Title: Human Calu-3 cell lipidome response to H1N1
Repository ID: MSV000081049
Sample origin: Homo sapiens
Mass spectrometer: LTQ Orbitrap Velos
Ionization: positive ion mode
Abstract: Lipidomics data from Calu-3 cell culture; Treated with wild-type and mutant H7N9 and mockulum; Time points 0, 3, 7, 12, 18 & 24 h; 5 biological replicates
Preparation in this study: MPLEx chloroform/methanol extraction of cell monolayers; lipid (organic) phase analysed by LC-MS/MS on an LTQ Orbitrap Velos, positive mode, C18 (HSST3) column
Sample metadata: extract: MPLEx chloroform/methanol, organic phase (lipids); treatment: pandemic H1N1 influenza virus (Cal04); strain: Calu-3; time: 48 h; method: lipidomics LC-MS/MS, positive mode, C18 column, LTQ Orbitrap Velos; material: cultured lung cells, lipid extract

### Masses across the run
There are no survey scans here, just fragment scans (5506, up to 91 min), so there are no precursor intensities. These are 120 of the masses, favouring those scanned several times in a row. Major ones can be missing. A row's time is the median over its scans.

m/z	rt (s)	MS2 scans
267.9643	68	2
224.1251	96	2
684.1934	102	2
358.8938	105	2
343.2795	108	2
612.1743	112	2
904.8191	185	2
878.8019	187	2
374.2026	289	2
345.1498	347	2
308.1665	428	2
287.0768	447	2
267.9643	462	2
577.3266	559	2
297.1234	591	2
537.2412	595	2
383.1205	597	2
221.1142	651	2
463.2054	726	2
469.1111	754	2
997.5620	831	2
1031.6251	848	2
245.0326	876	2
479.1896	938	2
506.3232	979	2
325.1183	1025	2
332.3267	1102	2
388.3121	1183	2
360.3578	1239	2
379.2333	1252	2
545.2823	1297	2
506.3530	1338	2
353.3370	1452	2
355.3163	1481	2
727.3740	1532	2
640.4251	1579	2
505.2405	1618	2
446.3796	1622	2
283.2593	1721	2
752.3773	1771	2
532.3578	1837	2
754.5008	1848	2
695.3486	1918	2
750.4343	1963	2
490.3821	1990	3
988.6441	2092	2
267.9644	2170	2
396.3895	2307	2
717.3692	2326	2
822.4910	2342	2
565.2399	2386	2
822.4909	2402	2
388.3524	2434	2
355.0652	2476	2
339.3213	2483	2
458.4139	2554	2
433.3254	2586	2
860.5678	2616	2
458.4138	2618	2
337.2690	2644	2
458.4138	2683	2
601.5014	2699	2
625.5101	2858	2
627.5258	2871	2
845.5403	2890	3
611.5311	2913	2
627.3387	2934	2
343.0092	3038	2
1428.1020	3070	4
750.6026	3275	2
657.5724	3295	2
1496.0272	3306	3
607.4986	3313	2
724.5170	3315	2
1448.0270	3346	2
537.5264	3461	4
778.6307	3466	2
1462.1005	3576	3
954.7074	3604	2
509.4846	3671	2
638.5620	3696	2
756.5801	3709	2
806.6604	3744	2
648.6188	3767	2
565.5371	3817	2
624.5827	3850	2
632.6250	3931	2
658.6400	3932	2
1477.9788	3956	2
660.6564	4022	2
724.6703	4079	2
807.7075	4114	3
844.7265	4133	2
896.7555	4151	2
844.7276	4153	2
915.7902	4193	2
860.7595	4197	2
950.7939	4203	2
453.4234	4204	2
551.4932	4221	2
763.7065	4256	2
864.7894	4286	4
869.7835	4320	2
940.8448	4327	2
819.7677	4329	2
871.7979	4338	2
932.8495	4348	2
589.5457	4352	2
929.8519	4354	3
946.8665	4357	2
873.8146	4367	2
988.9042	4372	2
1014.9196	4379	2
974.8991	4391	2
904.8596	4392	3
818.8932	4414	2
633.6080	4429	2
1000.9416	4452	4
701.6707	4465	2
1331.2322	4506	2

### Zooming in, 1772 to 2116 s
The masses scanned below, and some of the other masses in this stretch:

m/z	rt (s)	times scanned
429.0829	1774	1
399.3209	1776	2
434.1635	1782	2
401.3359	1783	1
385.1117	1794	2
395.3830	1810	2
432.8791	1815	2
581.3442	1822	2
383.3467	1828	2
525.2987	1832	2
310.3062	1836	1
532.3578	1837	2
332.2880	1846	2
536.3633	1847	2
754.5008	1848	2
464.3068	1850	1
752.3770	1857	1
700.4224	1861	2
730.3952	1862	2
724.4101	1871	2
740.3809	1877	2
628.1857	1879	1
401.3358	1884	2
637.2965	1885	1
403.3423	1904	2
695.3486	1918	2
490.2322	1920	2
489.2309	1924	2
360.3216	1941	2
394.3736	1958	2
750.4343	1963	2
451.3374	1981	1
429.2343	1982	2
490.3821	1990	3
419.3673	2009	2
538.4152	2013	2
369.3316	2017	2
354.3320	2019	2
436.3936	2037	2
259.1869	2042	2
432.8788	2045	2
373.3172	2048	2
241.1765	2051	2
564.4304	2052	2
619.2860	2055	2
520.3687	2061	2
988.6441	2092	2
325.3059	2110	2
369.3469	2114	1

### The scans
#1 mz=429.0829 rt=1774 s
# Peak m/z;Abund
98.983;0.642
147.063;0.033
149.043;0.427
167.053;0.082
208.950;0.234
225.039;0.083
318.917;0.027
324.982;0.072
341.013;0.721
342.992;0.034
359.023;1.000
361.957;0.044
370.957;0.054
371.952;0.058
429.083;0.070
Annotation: Likely magnesium adduct ion: MgC18H19N3O6S+. Estimated probability 0.51.

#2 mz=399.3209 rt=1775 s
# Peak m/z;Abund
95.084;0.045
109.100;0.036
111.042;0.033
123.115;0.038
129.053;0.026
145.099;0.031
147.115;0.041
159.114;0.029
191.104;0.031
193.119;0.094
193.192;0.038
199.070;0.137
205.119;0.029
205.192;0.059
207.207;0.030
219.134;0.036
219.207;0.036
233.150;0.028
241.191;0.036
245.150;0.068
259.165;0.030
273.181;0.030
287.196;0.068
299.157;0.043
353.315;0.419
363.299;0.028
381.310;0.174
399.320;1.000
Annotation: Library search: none. Formula: undetermined. Mass differences fit H2O to 381.310, CH2O2 to 353.315.

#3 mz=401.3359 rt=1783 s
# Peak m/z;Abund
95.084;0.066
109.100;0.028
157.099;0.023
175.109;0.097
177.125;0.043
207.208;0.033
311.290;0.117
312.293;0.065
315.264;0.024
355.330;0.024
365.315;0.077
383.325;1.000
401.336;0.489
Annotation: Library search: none. Formula candidates: C22H45N2O4+, score 0.63. Top candidate: [M+H]+ of C22H44N2O4. If C22H45N2O4+: fragments: 383.325 C22H43N2O3+, 365.315 C22H41N2O2+. Mass differences fit H2O to 383.325.

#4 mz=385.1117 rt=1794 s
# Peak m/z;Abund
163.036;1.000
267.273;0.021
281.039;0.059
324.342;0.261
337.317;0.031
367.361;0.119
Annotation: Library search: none. Formula candidates: C14H23N2NaO7P+, score 0.09.

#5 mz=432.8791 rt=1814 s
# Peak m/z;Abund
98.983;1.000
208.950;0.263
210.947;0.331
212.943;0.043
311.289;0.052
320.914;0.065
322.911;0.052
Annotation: Likely inorganic or metal-containing ion. Estimated probability 0.80.

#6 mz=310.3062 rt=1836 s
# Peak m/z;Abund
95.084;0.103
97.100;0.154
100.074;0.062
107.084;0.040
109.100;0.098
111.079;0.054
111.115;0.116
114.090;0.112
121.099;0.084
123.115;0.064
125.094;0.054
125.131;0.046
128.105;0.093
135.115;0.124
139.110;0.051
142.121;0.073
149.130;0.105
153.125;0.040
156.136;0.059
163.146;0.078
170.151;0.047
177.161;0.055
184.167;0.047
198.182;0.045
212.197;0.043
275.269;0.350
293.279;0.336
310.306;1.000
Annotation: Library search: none. Formula: undetermined. Mass differences fit NH3 to 293.279, H2O + NH3 to 275.269.

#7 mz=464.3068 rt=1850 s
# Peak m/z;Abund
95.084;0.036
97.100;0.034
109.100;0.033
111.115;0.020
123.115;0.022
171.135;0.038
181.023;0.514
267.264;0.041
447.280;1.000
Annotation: Tentative composition C20H42N5O7+. Estimated probability 0.51.
Assigned peaks: 181.023 C5H3N5O3+•; 447.280 C20H39N4O7+

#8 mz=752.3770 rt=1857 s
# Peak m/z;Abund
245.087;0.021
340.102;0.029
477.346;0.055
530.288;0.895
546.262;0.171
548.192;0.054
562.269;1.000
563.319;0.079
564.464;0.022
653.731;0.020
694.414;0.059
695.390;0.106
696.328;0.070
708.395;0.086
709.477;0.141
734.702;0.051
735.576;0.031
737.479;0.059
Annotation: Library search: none. Formula candidates: C38H59NO12P+, score 0.13.

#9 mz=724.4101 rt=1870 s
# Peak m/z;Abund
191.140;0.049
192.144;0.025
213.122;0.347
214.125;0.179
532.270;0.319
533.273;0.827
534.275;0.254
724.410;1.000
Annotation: Best formula C40H50FN9O3 as [M+H]+; not identified further.
Assigned peaks: 191.140 C8H19N2O3+; 214.125 C11H17FNO2+; 724.410 C40H51FN9O3+ precursor

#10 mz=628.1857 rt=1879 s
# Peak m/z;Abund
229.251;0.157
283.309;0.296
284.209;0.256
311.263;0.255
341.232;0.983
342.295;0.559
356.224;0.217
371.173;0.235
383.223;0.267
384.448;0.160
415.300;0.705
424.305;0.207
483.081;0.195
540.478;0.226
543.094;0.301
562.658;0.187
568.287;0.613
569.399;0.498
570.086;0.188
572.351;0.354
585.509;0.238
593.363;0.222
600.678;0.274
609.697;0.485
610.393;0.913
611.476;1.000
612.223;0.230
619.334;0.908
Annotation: Tentative composition C27H34NO16+. Some main peaks are unassigned, so the spectrum may be mixed.

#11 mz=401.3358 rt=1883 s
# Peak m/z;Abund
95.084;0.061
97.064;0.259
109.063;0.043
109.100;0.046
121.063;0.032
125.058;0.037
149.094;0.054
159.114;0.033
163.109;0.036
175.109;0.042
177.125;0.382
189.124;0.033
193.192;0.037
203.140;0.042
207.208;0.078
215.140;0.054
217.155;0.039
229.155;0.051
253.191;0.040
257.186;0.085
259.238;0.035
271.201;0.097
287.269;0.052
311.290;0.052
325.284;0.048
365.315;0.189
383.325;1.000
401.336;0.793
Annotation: Tentative composition C22H45N2O4+. A better scan would help confirm this. Estimated probability 0.67.
Assigned peaks: 203.140 C9H19N2O3+; 215.140 C10H19N2O3+; 229.155 C11H21N2O3+; 257.186 C13H25N2O3+; 271.201 C14H27N2O3+; 287.269 C16H35N2O2+; 325.284 C19H37N2O2+; 365.315 C22H41N2O2+; 383.325 C22H43N2O3+; 401.336 C22H45N2O4+ precursor

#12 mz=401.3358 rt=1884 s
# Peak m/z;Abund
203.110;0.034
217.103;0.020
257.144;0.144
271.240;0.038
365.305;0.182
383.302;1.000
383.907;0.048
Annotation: Tentative composition C22H45N2O4+. A better scan would help confirm this. Estimated probability 0.71.

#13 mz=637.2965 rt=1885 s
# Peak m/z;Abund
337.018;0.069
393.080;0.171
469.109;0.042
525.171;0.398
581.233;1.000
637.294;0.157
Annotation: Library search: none. Formula candidates: C31H45N2O12+, score 0.14. Mass differences fit C4H8 to 581.233.

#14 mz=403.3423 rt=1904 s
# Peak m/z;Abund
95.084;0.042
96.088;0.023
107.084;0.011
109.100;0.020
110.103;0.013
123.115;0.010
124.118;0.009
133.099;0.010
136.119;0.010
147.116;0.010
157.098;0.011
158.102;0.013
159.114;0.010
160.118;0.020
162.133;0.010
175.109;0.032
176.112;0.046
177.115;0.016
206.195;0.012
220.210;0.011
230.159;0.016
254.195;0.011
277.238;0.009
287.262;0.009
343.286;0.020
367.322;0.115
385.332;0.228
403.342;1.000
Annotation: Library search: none. Formula candidates: C23H47O5+, score 0.85. Top candidate: [M+H]+ of C23H46O5. If C23H47O5+: fragment formulas: 385.332 C23H45O4+, 367.322 C23H43O3+, 343.286 C20H39O4+, 277.238 C15H33O4+, 147.116 C11H15+. Mass differences fit H2O to 385.332, 2 H2O to 367.322.

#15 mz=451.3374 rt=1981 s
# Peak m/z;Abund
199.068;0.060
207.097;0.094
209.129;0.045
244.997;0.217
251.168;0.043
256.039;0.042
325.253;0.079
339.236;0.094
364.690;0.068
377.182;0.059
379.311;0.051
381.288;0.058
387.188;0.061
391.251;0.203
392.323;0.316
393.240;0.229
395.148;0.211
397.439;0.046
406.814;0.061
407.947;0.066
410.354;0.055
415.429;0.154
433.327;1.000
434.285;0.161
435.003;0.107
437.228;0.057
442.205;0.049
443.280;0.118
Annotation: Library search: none. Formula candidates: C22H47N2O7+, score 0.33. Mass differences fit H2O to 433.327.

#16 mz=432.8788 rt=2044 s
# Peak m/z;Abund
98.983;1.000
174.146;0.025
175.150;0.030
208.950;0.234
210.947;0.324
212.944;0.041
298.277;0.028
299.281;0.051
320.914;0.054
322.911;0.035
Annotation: Likely inorganic or metal-containing ion. Estimated probability 0.80.

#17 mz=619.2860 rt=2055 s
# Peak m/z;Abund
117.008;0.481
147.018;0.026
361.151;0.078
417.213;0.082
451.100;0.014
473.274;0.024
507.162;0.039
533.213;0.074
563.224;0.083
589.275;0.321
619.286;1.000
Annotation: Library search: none. Formula candidates: C31H43N2O11+, score 0.17; C27H49NaO12P+, score 0.11. Mass differences fit CH2O to 589.275, C4H8 to 563.224.

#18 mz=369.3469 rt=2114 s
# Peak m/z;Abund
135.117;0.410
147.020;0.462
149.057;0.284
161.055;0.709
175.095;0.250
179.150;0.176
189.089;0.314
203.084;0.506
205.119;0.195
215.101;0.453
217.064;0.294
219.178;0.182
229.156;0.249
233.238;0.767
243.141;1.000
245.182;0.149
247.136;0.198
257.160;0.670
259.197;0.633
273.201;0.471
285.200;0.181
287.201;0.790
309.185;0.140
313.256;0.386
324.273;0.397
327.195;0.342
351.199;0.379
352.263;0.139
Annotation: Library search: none. Formula: undetermined. Small ions: 135.117 C10H15+.

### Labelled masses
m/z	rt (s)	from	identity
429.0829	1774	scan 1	probably a magnesium adduct ion
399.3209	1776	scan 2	unknown
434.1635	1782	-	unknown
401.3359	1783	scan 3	unknown
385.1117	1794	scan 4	unknown
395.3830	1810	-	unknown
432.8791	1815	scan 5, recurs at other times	probably an inorganic or metal-containing ion (perhaps background, or a peak's tail)
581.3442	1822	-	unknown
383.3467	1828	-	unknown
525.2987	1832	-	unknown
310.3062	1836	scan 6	unknown
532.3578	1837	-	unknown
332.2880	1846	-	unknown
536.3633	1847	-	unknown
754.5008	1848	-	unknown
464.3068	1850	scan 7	tentatively C20H42N5O7+
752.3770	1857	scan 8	unknown
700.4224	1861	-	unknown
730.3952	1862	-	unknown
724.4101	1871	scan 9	probably C40H50FN9O3 [M+H]+
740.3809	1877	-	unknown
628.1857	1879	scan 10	tentatively C27H34NO16+ (the spectrum may be mixed)
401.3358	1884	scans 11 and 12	tentatively C22H45N2O4+
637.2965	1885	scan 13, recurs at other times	unknown (perhaps background, or a peak's tail)
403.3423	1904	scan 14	unknown
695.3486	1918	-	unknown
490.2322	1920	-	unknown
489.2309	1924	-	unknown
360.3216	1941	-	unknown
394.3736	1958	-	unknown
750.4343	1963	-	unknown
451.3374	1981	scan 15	unknown
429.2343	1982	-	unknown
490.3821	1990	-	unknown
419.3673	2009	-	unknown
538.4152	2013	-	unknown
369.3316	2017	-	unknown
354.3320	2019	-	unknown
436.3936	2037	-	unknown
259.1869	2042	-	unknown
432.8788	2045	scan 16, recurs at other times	probably an inorganic or metal-containing ion (perhaps background, or a peak's tail)
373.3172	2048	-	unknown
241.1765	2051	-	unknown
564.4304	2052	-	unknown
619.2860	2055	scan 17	unknown
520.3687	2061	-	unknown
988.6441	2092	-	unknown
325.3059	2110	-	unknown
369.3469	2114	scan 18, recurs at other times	unknown (perhaps background, or a peak's tail)